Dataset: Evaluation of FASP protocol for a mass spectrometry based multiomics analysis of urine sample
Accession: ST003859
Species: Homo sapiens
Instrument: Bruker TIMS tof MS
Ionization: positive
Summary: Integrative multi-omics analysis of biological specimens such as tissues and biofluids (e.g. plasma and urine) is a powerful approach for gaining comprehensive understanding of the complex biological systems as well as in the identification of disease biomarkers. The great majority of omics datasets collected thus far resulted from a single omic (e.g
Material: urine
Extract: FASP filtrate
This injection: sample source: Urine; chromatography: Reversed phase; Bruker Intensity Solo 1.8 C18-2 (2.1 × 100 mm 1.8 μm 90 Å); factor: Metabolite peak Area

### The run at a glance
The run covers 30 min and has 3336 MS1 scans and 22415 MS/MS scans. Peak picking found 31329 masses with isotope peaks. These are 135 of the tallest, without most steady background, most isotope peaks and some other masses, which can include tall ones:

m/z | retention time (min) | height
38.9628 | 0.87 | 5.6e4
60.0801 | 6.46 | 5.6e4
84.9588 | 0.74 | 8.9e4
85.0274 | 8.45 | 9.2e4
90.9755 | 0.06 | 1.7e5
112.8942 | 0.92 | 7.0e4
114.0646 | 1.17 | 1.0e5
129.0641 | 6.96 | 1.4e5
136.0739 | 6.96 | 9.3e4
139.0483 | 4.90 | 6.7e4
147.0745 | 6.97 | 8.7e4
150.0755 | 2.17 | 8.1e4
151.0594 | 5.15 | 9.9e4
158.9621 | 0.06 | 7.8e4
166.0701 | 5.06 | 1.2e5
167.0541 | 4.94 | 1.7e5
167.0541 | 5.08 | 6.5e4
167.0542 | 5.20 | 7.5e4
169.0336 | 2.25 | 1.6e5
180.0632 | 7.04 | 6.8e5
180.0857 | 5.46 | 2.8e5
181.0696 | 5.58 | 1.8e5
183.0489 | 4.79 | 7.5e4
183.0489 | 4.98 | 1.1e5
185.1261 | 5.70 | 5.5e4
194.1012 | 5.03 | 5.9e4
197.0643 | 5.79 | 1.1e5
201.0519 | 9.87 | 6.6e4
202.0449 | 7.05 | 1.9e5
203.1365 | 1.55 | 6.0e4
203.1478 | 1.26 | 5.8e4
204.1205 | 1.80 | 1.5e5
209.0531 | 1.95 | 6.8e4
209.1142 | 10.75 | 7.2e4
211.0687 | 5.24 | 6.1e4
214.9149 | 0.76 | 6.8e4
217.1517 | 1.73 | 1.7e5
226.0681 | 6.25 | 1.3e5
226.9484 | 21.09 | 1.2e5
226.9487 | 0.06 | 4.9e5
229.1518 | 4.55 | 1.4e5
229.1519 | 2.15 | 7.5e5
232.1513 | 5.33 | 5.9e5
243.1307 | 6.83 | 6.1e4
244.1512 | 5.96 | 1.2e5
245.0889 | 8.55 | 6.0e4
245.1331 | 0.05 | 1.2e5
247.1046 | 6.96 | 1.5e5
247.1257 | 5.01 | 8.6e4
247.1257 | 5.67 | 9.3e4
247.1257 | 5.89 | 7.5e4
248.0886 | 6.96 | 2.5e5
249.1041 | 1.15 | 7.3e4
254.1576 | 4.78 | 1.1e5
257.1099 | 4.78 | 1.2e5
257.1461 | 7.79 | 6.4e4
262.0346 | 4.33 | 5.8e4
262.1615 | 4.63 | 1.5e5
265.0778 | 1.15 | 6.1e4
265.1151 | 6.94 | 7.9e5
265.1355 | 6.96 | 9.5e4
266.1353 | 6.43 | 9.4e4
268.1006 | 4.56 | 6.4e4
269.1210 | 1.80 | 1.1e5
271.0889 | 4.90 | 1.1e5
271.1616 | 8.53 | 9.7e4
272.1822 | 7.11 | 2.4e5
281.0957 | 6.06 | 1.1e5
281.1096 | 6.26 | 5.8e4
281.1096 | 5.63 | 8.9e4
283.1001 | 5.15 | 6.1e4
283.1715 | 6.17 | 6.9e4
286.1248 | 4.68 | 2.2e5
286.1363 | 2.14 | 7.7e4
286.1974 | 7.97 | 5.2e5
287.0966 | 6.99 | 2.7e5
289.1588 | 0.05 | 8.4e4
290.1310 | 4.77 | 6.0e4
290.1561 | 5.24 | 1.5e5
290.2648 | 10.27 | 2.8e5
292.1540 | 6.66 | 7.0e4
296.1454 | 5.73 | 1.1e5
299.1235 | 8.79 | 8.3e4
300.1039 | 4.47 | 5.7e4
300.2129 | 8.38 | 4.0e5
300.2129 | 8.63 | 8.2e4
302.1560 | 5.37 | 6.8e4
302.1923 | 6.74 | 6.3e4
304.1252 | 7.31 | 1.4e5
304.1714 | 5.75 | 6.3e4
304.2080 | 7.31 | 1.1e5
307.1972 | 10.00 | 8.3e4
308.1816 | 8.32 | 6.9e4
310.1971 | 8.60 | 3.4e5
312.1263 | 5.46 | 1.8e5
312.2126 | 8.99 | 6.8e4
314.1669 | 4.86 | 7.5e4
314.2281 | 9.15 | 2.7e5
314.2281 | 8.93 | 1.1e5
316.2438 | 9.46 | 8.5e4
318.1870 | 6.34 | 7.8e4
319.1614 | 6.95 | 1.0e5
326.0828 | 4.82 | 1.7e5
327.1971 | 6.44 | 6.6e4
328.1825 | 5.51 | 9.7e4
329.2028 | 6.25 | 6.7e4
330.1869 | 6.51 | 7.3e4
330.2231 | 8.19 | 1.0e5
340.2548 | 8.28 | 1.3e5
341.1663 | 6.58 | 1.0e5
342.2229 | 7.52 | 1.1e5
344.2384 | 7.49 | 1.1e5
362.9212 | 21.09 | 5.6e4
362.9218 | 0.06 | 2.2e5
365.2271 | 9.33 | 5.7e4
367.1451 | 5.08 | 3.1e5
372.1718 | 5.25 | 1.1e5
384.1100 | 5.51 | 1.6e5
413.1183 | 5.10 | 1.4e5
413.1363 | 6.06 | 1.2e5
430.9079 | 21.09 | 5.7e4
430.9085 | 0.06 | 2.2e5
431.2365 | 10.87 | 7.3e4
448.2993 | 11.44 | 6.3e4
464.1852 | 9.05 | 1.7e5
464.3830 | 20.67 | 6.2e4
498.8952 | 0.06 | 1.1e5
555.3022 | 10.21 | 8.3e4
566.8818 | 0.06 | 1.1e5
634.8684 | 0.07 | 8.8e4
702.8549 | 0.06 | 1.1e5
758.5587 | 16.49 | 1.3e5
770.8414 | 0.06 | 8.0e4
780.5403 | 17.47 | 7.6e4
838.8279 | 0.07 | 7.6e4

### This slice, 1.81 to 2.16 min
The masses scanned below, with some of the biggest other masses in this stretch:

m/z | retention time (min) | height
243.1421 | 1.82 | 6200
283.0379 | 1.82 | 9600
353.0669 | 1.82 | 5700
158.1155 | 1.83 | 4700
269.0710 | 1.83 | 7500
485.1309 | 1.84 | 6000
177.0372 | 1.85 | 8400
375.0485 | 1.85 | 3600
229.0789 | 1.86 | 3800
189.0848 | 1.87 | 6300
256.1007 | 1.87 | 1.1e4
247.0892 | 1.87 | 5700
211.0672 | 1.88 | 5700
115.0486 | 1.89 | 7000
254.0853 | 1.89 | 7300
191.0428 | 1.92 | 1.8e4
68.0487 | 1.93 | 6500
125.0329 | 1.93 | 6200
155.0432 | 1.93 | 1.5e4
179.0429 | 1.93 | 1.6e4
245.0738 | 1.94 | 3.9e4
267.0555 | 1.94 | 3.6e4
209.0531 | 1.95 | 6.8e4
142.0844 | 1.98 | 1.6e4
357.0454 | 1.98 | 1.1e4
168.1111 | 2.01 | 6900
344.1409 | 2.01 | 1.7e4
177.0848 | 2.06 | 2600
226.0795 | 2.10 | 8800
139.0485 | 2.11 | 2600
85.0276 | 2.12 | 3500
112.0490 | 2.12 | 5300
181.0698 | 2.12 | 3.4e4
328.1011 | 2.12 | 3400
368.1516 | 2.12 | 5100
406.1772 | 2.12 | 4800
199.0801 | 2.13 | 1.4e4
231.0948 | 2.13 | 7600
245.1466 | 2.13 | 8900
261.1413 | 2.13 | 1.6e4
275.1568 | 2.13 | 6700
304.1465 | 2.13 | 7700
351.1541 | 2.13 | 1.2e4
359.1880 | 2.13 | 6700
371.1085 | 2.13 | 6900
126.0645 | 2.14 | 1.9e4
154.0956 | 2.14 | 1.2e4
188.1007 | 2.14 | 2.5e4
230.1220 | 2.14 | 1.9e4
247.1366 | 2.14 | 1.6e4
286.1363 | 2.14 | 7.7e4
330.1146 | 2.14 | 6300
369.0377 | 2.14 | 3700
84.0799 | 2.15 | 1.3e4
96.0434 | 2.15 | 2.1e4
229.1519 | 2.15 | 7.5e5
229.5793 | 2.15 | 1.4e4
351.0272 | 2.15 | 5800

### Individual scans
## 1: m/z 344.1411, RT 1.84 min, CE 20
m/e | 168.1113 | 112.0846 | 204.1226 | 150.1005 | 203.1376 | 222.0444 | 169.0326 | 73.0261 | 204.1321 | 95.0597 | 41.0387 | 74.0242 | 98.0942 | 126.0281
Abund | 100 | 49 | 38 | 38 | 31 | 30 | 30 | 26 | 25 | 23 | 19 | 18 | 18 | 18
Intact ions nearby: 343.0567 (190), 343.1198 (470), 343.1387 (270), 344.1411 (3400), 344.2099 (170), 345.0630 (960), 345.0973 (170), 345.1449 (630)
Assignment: Mass differences fit C6H8O6 to 168.1113. By mass alone: 98.0942 C6H12N+, 74.0242 C2H4NO2+, 73.0261 C3H5O2+, 41.0387 C3H5+. No formula scored well. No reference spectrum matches.

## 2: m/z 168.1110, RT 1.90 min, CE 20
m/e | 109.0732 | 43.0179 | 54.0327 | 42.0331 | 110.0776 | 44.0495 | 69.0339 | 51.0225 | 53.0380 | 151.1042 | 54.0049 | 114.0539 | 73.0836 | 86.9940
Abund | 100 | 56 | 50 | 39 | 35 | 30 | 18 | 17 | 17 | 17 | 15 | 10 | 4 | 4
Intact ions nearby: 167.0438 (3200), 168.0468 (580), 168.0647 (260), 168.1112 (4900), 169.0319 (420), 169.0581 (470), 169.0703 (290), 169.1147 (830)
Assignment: C8H14N3O+; most likely C8H13N3O as [M+H]+. No structure assigned. This scan alone may not settle the call. (p = 0.77).
Ranked candidates for C8H13N3O [M+H]+: N-[2-(1-methylimidazol-4-yl)ethyl]acetamide, CC(=O)NCCc1cn(C)cn1: 12%; CC(=O)NN=C1C=CN(C)CC1 (in silico): 5%; none of these: 83%
Assigned peaks: 69.0339 C4H5O+ (loss of C4H9N3); 54.0327 C3H4N+ (loss of C5H10N2O); 53.0380 C4H5+ (loss of C4H9N3O); 51.0225 C4H3+ (loss of C4H11N3O); 44.0495 C2H6N+ (loss of C6H8N2O); 43.0179 C2H3O+ (loss of C6H11N3); 42.0331 C2H4N+ (loss of C6H10N2O)

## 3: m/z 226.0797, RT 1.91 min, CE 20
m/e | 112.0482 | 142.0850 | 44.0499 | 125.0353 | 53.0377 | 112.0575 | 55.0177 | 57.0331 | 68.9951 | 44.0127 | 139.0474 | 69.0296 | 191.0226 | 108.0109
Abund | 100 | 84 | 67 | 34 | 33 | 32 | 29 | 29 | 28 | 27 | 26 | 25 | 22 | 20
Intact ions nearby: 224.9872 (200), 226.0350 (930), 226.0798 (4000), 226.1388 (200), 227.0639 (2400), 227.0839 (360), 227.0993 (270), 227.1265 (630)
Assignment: The ion is C9H12N3O4+. This scan alone may not settle the call. (p = 0.95).
Ranked candidates for C9H11N3O4 [M+H]+: N=c1ccn2c(n1)OC1C(CO)OC2C1O: 9%; N=c1ccn2c(n1)OCC1C(O)C(O)OC12: 8%; none of these: 83%
Assigned peaks: 142.0850 C7H12NO2+ (loss of C2N2O2); 125.0353 C5H5N2O2+ (loss of C4H7NO2); 112.0482 C4H6N3O+ (loss of C5H6O3); 68.9951 C3HO2+ (loss of C6H11N3O2); 57.0331 C3H5O+ (loss of C6H7N3O3); 55.0177 C3H3O+ (loss of C6H9N3O3); 53.0377 C4H5+ (loss of C5H7N3O4); 44.0499 C2H6N+ (loss of C7H6N2O4); 44.0127 CH2NO+ (loss of C8H10N2O3)

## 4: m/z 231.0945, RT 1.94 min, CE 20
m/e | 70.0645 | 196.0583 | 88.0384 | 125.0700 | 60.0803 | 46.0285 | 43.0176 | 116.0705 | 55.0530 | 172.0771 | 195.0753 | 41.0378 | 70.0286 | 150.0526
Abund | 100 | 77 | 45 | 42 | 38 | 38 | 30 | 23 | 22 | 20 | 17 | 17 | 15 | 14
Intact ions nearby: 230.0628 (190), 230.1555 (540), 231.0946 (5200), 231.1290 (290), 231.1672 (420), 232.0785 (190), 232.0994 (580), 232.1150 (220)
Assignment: Mass differences fit H2O + NH3 to 196.0583, 2 H2O to 195.0753. By mass alone: 116.0705 C5H10NO2+, 88.0384 C3H6NO2+, 70.0645 C4H8N+, 60.0803 C3H10N+, 55.0530 C4H7+, 43.0176 C2H3O+, 41.0378 C3H5+. Possible markers: 70.0645 (proline immonium). Candidate ion formulas, none certain: C9H15N2O5+ 0.28. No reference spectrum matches.

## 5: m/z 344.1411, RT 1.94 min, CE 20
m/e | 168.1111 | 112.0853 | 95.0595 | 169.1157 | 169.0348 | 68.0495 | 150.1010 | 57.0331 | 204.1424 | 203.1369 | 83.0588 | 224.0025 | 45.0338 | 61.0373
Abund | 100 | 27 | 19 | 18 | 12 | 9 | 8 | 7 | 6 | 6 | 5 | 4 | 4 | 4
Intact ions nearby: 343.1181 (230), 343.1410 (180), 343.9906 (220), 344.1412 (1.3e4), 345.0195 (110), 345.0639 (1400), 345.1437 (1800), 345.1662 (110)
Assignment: Mass differences fit C6H8O6 to 168.1111. By mass alone: 57.0331 C3H5O+. No formula scored well. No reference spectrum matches.

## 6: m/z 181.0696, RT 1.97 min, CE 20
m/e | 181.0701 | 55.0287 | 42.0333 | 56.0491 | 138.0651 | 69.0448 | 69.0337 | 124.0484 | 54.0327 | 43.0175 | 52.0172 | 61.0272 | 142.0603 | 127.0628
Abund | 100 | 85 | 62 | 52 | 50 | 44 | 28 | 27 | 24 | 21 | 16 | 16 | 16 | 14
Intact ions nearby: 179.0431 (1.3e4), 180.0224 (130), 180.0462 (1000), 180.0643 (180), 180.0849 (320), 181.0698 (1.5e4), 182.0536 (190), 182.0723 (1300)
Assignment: C7H9N4O2+; most likely C7H8N4O2 as [M+H]+. No structure assigned. (p = 0.95).
Ranked candidates for C7H8N4O2 [M+H]+: 1,8-dimethyl-3,7-dihydropurine-2,6-dione, Cc1nc2[nH]c(=O)n(C)c(=O)c2[nH]1: 16%; 3,6-dimethyl-7,9-dihydropurine-2,8-dione, Cc1nc(=O)n(C)c2[nH]c(=O)[nH]c12: 13%; Paraxanthine, Cn1c(O)nc2ncn(C)c2c1=O: 12%; 1,7-dimethyl-9H-purine-6,8-dione, Cn1cnc2[nH]c(=O)n(C)c2c1=O: 6%; none of these: 53%
Assigned peaks: 181.0701 precursor; 142.0603 C5H8N3O2+ (loss of C2HN); 138.0651 C6H8N3O+ (loss of HNCO); 124.0484 C5H6N3O+ (loss of C2H3NO); 69.0448 C3H5N2+ (loss of C4H4N2O2); 69.0337 C4H5O+ (loss of C3H4N4O); 61.0272 C2H5O2+ (loss of C5H4N4); 56.0491 C3H6N+ (loss of C4H3N3O2); 55.0287 C2H3N2+ (loss of C5H6N2O2); 54.0327 C3H4N+ (loss of C4H5N3O2); 52.0172 C3H2N+ (loss of C4H7N3O2); 43.0175 C2H3O+ (loss of C5H6N4O); 42.0333 C2H4N+ (loss of C5H5N3O2)

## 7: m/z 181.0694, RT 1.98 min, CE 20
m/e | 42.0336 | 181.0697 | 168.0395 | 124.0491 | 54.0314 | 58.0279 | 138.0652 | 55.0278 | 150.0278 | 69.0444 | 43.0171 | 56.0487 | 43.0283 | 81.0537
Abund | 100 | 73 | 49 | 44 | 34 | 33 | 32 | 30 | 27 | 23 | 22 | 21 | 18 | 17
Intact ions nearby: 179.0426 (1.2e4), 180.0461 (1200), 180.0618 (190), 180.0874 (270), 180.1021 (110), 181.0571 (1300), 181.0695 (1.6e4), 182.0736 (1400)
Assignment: C7H9N4O2+; most likely C7H8N4O2 as [M+H]+. No structure assigned. (p = 0.94).
Ranked candidates for C7H8N4O2 [M+H]+: 1,8-dimethyl-3,7-dihydropurine-2,6-dione, Cc1nc2[nH]c(=O)n(C)c(=O)c2[nH]1: 16%; 3,6-dimethyl-7,9-dihydropurine-2,8-dione, Cc1nc(=O)n(C)c2[nH]c(=O)[nH]c12: 13%; Paraxanthine, Cn1c(O)nc2ncn(C)c2c1=O: 12%; 1,7-dimethyl-9H-purine-6,8-dione, Cn1cnc2[nH]c(=O)n(C)c2c1=O: 6%; none of these: 53%
Assigned peaks: 181.0697 precursor; 150.0278 C6H4N3O2+ (loss of CH5N); 138.0652 C6H8N3O+ (loss of HNCO); 124.0491 C5H6N3O+ (loss of C2H3NO); 69.0444 C3H5N2+ (loss of C4H4N2O2); 58.0279 C2H4NO+ (loss of C5H5N3O); 56.0487 C3H6N+ (loss of C4H3N3O2); 55.0278 C2H3N2+ (loss of C5H6N2O2); 43.0171 C2H3O+ (loss of C5H6N4O); 42.0336 C2H4N+ (loss of C5H5N3O2)

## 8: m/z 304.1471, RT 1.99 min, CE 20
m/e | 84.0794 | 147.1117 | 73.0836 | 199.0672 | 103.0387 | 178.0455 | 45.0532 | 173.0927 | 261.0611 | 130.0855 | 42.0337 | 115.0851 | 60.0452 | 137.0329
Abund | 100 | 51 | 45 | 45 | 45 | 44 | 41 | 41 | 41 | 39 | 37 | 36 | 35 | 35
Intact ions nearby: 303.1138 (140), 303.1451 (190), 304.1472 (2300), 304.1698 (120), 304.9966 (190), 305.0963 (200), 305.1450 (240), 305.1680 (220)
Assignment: Best ion formula, uncertain: C12H22N3O6+. This scan alone may not settle the call. (p = 0.76).
Assigned peaks: 178.0455 C4H8N3O5+ (loss of C8H14O); 173.0927 C7H13N2O3+ (loss of C5H9NO3); 147.1117 C6H15N2O2+ (loss of C6H7NO4); 137.0329 C6H5N2O2+; 130.0855 C6H12NO2+ (loss of C6H10N2O4); 115.0851 C5H11N2O+ (loss of C7H11NO5); 103.0387 C4H7O3+; 84.0794 C5H10N+; 60.0452 C2H6NO+; 42.0337 C2H4N+

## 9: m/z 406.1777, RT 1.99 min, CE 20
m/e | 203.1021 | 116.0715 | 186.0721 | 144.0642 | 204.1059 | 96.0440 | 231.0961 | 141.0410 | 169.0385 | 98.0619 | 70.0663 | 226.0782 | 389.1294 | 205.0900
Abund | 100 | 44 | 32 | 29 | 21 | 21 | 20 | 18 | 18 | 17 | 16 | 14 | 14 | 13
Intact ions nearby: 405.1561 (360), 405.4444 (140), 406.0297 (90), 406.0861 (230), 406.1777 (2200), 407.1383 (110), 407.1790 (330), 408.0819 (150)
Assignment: Mass differences fit C8H13NO5 to 203.1021. By mass alone: 116.0715 C5H10NO2+, 70.0663 C4H8N+. Possible markers: 70.0663 (proline immonium). Candidate ion formulas, none certain: C20H28N3O4S+ 0.20. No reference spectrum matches.

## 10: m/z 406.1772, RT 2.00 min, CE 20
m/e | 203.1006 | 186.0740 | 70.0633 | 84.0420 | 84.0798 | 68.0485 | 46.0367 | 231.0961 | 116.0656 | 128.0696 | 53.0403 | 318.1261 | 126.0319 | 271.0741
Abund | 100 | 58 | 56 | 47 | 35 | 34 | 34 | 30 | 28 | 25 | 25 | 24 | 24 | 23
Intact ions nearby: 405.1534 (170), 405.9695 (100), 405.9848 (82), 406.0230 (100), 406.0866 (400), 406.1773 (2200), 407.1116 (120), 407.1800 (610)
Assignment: Mass differences fit C8H13NO5 to 203.1006. By mass alone: 84.0798 C5H10N+, 70.0633 C4H8N+. Possible markers: 84.0798 (lysine or pipecolate immonium), 70.0633 (proline immonium). Candidate ion formulas, none certain: C20H28N3O4S+ 0.26. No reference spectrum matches.

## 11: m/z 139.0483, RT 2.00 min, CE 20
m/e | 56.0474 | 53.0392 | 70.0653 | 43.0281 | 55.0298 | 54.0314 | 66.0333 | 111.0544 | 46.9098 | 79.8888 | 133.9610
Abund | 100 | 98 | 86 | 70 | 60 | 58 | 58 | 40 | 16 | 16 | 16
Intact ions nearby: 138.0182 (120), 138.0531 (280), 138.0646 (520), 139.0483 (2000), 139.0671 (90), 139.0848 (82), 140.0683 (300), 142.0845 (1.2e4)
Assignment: Best ion formula, uncertain: C6H7N2O2+. This scan alone may not settle the call. (p = 0.84).
Ranked candidates: 5,7a-dihydro-3H-furo[3,4-d]pyrimidin-7-one, O=C1OCC2=CNC=NC12 as [M+H]+: 19%; Imidazol-4-one-5-propionic acid, O=C(O)CCC1N=CNC1=O as [M+H-H2O]+: 15%; 4,7-dihydro-1H-[1,2]oxazolo[3,4-b]pyridin-3-one, O=c1o[nH]c2c1CC=CN2 as [M+H]+: 10%; none of these: 56%
Assigned peaks: 111.0544 C5H7N2O+ (loss of CO); 66.0333 C4H4N+ (loss of C2H3NO2); 56.0474 C3H6N+ (loss of C3HNO2); 55.0298 C2H3N2+ (loss of C4H4O2); 53.0392 C4H5+ (loss of C2H2N2O2)

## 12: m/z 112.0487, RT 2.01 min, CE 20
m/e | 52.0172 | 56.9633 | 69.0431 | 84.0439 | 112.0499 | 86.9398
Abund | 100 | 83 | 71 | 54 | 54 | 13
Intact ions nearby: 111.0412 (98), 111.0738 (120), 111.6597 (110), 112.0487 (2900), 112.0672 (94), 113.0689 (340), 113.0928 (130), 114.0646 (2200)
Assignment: Tentatively Cytosine, N=c1ccnc(O)[nH]1 (C4H5N3O, [M+H]+). This scan alone may not settle the call. (p = 0.52).
Ranked candidates for C4H5N3O [M+H]+: Cytosine, N=c1ccnc(O)[nH]1: 52%; none of these: 48%
Assigned peaks: 112.0499 precursor; 69.0431 C3H5N2+ (loss of HNCO); 52.0172 C3H2N+ (loss of CH4N2O)

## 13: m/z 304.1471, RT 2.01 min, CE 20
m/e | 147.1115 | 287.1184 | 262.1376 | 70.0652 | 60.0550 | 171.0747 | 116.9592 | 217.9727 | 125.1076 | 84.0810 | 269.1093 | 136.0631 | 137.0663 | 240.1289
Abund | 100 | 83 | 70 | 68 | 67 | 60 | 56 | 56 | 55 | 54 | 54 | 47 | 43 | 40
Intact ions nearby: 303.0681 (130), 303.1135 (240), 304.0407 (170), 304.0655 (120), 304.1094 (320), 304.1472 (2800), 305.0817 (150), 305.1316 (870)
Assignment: Best ion formula, uncertain: C12H22N3O6+. This scan alone may not settle the call. (p = 0.77).
Assigned peaks: 269.1093 C12H17N2O5+ (loss of H2O + NH3); 262.1376 C10H20N3O5+ (loss of C2H2O); 171.0747 C7H11N2O3+ (loss of C5H11NO3); 147.1115 C6H15N2O2+ (loss of C6H7NO4); 125.1076 C7H13N2+ (loss of C5H9NO6); 84.0810 C5H10N+; 70.0652 C4H8N+

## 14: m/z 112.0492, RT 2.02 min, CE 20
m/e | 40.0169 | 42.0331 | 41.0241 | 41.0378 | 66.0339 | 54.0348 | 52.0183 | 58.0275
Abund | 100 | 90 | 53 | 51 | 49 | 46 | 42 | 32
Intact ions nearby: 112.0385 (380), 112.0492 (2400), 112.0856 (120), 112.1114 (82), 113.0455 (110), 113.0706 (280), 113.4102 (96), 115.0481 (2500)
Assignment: C4H6N3O+; most likely C4H5N3O as [M+H]+. No structure assigned. (p = 0.74).
Assigned peaks: 58.0275 C2H4NO+ (loss of C2H2N2); 54.0348 C3H4N+ (loss of CH2N2O); 52.0183 C3H2N+ (loss of CH4N2O); 42.0331 C2H4N+ (loss of C2H2N2O); 41.0378 C3H5+ (loss of CHN3O); 40.0169 C2H2N+ (loss of C2H4N2O)

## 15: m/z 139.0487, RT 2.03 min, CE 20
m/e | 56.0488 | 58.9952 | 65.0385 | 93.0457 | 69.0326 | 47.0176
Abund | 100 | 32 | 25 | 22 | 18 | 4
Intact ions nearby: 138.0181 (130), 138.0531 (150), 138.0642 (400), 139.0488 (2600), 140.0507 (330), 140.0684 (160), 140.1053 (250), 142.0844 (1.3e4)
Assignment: Best ion formula, uncertain: C6H7N2O2+. (p = 0.86).
Ranked candidates: 5,7a-dihydro-3H-furo[3,4-d]pyrimidin-7-one, O=C1OCC2=CNC=NC12 as [M+H]+: 26%; Imidazol-4-one-5-propionic acid, O=C(O)CCC1N=CNC1=O as [M+H-H2O]+: 21%; 4,7-dihydro-1H-[1,2]oxazolo[3,4-b]pyridin-3-one, O=c1o[nH]c2c1CC=CN2 as [M+H]+: 14%; none of these: 39%
Assigned peaks: 93.0457 C5H5N2+ (loss of CH2O2); 69.0326 C4H5O+ (loss of C2H2N2O); 65.0385 C5H5+ (loss of CH2N2O2); 56.0488 C3H6N+ (loss of C3HNO2)

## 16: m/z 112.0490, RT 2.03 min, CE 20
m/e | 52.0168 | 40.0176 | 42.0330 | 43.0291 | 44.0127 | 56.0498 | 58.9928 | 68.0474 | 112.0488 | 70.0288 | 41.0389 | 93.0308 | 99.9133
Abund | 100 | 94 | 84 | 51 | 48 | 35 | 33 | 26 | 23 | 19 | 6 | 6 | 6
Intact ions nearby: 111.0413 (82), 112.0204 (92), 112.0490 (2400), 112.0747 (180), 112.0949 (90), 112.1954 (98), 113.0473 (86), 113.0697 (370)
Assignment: Tentatively Cytosine, N=c1ccnc(O)[nH]1 or a related isomer (C4H5N3O, [M+H]+). (p = 0.65). Class: Diazines.
Ranked candidates for C4H5N3O [M+H]+: Cytosine, N=c1ccnc(O)[nH]1: 29%; 1-hydroxypyrimidin-4-imine, N=c1ccn(O)cn1: 9%; none of these: 62%
Assigned peaks: 112.0488 precursor; 70.0288 C3H4NO+ (loss of CH2N2); 56.0498 C3H6N+ (loss of CN2O); 52.0168 C3H2N+ (loss of CH4N2O); 44.0127 CH2NO+ (loss of C3H4N2); 42.0330 C2H4N+ (loss of C2H2N2O); 41.0389 C3H5+ (loss of CHN3O); 40.0176 C2H2N+ (loss of C2H4N2O)

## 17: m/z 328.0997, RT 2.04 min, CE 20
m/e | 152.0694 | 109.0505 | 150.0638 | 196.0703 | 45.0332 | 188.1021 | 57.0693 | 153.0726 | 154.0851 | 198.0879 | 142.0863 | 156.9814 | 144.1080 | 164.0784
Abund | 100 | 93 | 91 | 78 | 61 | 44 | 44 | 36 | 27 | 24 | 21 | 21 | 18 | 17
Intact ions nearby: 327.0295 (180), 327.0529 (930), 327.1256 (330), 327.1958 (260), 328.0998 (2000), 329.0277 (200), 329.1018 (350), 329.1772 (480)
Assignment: Mass differences fit C6H8O6 to 152.0694. By mass alone: 57.0693 C4H9+, 45.0332 C2H5O+. No formula scored well. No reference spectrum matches.

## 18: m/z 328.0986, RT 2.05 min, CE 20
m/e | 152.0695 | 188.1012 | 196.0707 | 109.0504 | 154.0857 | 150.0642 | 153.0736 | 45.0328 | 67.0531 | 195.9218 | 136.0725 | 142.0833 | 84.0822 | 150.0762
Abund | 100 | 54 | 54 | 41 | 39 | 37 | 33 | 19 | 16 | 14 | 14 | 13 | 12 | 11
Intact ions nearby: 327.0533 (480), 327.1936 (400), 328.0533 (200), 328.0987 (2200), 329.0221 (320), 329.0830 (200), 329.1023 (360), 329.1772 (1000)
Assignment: Mass differences fit C6H8O6 to 152.0695. By mass alone: 84.0822 C5H10N+, 45.0328 C2H5O+. Candidate ion formulas, none certain: C12H19NNaO8+ 0.34. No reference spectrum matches.

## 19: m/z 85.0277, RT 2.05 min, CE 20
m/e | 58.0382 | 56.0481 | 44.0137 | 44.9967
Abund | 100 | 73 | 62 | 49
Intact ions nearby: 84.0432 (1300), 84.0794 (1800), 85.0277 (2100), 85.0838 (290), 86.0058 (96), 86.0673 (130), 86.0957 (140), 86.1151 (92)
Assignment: Best ion formula, uncertain: C4H5O2+. Much of the strong signal is not assigned to this ion.

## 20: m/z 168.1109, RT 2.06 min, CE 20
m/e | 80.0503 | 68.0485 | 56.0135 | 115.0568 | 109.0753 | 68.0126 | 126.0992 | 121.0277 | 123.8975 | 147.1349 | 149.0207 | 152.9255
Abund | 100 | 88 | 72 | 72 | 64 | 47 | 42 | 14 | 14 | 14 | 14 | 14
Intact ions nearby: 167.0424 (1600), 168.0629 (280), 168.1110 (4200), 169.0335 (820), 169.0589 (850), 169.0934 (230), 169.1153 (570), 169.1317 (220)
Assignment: C8H14N3O+; most likely C8H13N3O as [M+H]+. No structure assigned. This scan alone may not settle the call. (p = 0.76).
Ranked candidates for C8H13N3O [M+H]+: N-[2-(1-methylimidazol-4-yl)ethyl]acetamide, CC(=O)NCCc1cn(C)cn1: 12%; CC(=O)NN=C1C=CN(C)CC1 (in silico): 5%; none of these: 83%
Assigned peaks: 109.0753 C6H9N2+ (loss of C2H5NO); 80.0503 C5H6N+ (loss of C3H8N2O); 68.0485 C4H6N+ (loss of C4H8N2O); 68.0126 C3H2NO+ (loss of C5H12N2); 56.0135 C2H2NO+ (loss of C6H12N2)

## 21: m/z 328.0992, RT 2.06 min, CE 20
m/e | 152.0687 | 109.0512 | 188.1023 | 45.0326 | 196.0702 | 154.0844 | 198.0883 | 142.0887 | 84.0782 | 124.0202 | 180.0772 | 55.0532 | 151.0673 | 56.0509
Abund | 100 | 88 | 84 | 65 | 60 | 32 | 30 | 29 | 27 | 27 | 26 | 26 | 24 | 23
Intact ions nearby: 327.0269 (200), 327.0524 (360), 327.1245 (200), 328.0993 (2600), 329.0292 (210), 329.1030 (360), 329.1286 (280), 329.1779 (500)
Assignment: Mass differences fit C6H8O6 to 152.0687. By mass alone: 56.0509 C3H6N+, 55.0532 C4H7+, 45.0326 C2H5O+. No formula scored well. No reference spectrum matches.

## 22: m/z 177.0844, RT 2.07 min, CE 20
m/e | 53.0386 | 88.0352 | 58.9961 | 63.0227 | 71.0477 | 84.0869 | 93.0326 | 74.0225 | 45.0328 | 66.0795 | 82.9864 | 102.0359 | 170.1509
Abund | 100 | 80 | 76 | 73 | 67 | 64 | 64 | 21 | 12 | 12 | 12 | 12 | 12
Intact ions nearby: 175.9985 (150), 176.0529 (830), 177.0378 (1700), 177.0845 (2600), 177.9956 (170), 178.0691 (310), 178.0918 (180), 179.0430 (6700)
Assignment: By mass alone: 74.0225 C2H4NO2+, 45.0328 C2H5O+. No formula scored well. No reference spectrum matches.

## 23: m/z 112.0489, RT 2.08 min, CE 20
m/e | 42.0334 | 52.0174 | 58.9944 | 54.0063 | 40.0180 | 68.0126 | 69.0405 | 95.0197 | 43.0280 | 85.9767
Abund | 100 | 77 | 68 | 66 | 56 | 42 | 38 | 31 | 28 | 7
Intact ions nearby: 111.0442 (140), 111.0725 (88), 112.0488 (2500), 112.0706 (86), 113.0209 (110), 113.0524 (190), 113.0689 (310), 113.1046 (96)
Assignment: C4H6N3O+; most likely C4H5N3O as [M+H]+. No structure assigned. (p = 0.95).
Ranked candidates for C4H5N3O [M+H]+: Cytosine, N=c1ccnc(O)[nH]1: 14%; Isocytosine, Nc1nc(=O)cc[nH]1: 6%; none of these: 80%
Assigned peaks: 68.0126 C3H2NO+ (loss of CH4N2); 52.0174 C3H2N+ (loss of CH4N2O); 42.0334 C2H4N+ (loss of C2H2N2O); 40.0180 C2H2N+ (loss of C2H4N2O)

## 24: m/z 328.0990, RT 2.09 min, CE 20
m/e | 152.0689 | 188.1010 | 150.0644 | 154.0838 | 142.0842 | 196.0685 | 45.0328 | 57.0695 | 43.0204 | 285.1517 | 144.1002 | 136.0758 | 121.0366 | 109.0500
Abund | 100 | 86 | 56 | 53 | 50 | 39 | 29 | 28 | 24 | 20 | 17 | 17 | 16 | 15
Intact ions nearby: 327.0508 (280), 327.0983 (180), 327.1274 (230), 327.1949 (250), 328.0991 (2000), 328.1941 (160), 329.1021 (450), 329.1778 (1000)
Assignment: Mass differences fit C6H8O6 to 152.0689. By mass alone: 57.0695 C4H9+, 45.0328 C2H5O+. No formula scored well. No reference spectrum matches.

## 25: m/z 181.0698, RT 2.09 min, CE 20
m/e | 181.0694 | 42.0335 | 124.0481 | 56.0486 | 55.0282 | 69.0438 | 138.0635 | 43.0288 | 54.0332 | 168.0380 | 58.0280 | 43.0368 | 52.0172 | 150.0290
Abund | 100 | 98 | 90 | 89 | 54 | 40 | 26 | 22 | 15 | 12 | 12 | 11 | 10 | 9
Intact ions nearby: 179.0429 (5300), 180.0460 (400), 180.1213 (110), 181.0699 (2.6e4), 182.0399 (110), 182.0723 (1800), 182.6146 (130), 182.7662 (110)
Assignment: C7H9N4O2+; most likely C7H8N4O2 as [M+H]+. No structure assigned. (p = 0.97).
Ranked candidates for C7H8N4O2 [M+H]+: 1,8-dimethyl-3,7-dihydropurine-2,6-dione, Cc1nc2[nH]c(=O)n(C)c(=O)c2[nH]1: 16%; 3,6-dimethyl-7,9-dihydropurine-2,8-dione, Cc1nc(=O)n(C)c2[nH]c(=O)[nH]c12: 13%; Paraxanthine, Cn1c(O)nc2ncn(C)c2c1=O: 12%; 1,7-dimethyl-9H-purine-6,8-dione, Cn1cnc2[nH]c(=O)n(C)c2c1=O: 6%; none of these: 53%
Assigned peaks: 181.0694 precursor; 150.0290 C6H4N3O2+ (loss of CH5N); 124.0481 C5H6N3O+ (loss of C2H3NO); 69.0438 C3H5N2+ (loss of C4H4N2O2); 58.0280 C2H4NO+ (loss of C5H5N3O); 56.0486 C3H6N+ (loss of C4H3N3O2); 55.0282 C2H3N2+ (loss of C5H6N2O2); 54.0332 C3H4N+ (loss of C4H5N3O2); 52.0172 C3H2N+ (loss of C4H7N3O2); 42.0335 C2H4N+ (loss of C5H5N3O2)

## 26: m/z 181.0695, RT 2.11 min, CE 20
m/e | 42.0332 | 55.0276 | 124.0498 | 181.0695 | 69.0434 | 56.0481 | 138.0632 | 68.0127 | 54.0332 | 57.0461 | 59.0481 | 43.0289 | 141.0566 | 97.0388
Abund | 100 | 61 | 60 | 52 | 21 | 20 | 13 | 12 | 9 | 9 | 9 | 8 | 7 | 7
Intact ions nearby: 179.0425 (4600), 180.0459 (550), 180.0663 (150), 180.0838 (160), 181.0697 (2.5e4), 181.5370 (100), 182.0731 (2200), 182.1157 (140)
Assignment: C7H9N4O2+; most likely C7H8N4O2 as [M+H]+. No structure assigned. (p = 0.94).
Ranked candidates for C7H8N4O2 [M+H]+: 1,8-dimethyl-3,7-dihydropurine-2,6-dione, Cc1nc2[nH]c(=O)n(C)c(=O)c2[nH]1: 16%; 3,6-dimethyl-7,9-dihydropurine-2,8-dione, Cc1nc(=O)n(C)c2[nH]c(=O)[nH]c12: 13%; Paraxanthine, Cn1c(O)nc2ncn(C)c2c1=O: 12%; 1,7-dimethyl-9H-purine-6,8-dione, Cn1cnc2[nH]c(=O)n(C)c2c1=O: 6%; none of these: 53%
Assigned peaks: 181.0695 precursor; 124.0498 C5H6N3O+ (loss of C2H3NO); 97.0388 C4H5N2O+ (loss of C3H4N2O); 69.0434 C3H5N2+ (loss of C4H4N2O2); 68.0127 C3H2NO+ (loss of C4H7N3O); 59.0481 C3H7O+ (loss of C4H2N4O); 57.0461 C2H5N2+ (loss of C5H4N2O2); 56.0481 C3H6N+ (loss of C4H3N3O2); 55.0276 C2H3N2+ (loss of C5H6N2O2); 54.0332 C3H4N+ (loss of C4H5N3O2); 42.0332 C2H4N+ (loss of C5H5N3O2)

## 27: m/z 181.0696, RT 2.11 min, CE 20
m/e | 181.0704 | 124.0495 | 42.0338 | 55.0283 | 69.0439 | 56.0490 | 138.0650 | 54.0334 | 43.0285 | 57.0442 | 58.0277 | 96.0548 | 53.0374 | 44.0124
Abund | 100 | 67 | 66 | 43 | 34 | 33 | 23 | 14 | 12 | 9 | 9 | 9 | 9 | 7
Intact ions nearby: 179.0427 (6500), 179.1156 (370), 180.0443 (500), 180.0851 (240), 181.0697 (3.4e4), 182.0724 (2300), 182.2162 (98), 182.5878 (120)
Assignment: C7H9N4O2+; most likely C7H8N4O2 as [M+H]+. No structure assigned. (p = 0.97).
Ranked candidates for C7H8N4O2 [M+H]+: 1,8-dimethyl-3,7-dihydropurine-2,6-dione, Cc1nc2[nH]c(=O)n(C)c(=O)c2[nH]1: 16%; 3,6-dimethyl-7,9-dihydropurine-2,8-dione, Cc1nc(=O)n(C)c2[nH]c(=O)[nH]c12: 13%; Paraxanthine, Cn1c(O)nc2ncn(C)c2c1=O: 12%; 1,7-dimethyl-9H-purine-6,8-dione, Cn1cnc2[nH]c(=O)n(C)c2c1=O: 6%; none of these: 53%
Assigned peaks: 181.0704 precursor; 138.0650 C6H8N3O+ (loss of HNCO); 124.0495 C5H6N3O+ (loss of C2H3NO); 96.0548 C4H6N3+ (loss of C3H3NO2); 69.0439 C3H5N2+ (loss of C4H4N2O2); 58.0277 C2H4NO+ (loss of C5H5N3O); 57.0442 C2H5N2+ (loss of C5H4N2O2); 56.0490 C3H6N+ (loss of C4H3N3O2); 55.0283 C2H3N2+ (loss of C5H6N2O2); 54.0334 C3H4N+ (loss of C4H5N3O2); 53.0374 C4H5+ (loss of C3H4N4O2); 44.0124 CH2NO+ (loss of C6H7N3O); 42.0338 C2H4N+ (loss of C5H5N3O2)

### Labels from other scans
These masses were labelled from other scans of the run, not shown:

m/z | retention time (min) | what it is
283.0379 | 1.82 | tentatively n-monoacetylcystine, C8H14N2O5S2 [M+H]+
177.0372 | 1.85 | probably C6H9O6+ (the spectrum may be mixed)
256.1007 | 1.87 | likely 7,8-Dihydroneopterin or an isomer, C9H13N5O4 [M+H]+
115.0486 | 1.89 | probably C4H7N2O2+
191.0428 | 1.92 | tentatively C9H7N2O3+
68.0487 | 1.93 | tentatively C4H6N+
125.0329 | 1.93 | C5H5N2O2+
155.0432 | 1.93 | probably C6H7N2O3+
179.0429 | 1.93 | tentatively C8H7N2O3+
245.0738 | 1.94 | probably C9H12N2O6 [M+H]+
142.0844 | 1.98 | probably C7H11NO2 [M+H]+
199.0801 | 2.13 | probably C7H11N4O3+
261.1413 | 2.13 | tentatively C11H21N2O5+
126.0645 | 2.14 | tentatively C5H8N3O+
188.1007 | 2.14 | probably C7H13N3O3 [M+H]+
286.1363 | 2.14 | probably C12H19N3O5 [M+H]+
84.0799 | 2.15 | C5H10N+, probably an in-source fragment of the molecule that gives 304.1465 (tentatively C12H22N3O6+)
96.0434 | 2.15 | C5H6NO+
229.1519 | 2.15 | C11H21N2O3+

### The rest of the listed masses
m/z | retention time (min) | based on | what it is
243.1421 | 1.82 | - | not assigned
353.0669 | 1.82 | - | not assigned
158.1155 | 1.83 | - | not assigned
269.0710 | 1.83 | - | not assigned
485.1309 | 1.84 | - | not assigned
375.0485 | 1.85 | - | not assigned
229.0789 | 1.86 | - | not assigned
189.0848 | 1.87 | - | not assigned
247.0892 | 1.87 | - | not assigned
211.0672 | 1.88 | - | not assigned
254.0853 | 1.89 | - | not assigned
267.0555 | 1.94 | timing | probably [M+Na]+ of the molecule that gives 245.0738 (C9H12N2O6)
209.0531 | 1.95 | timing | probably [M+H-2H2O]+ of the molecule that gives 245.0738 (C9H12N2O6)
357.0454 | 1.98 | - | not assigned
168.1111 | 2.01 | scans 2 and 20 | probably C8H13N3O [M+H]+
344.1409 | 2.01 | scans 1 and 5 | not assigned
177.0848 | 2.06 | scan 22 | not assigned
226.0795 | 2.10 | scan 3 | probably C9H12N3O4+
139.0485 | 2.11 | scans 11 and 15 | tentatively C6H7N2O2+
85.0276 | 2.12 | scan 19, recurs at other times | tentatively C4H5O2+ (the spectrum may be mixed) (perhaps background, or a peak's tail)
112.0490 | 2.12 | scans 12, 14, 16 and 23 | tentatively Cytosine, C4H5N3O [M+H]+
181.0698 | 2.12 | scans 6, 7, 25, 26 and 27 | probably C7H8N4O2 [M+H]+
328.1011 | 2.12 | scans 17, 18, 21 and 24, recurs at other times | not assigned (perhaps background, or a peak's tail)
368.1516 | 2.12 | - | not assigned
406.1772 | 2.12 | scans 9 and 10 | not assigned
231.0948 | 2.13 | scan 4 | not assigned
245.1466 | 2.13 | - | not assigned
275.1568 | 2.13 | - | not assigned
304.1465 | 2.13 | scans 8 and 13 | tentatively C12H22N3O6+
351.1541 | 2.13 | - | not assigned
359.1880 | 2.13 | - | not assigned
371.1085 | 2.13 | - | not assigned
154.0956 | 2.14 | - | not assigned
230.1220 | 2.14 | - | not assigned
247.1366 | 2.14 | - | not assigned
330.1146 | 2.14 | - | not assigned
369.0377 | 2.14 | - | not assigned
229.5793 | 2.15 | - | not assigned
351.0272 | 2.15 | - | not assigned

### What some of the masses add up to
- At 1.94 min, 3 masses probably come from one molecule, C9H12N2O6: 245.0738 [M+H]+, 267.0555 [M+Na]+ and 209.0531 [M+H-2H2O]+.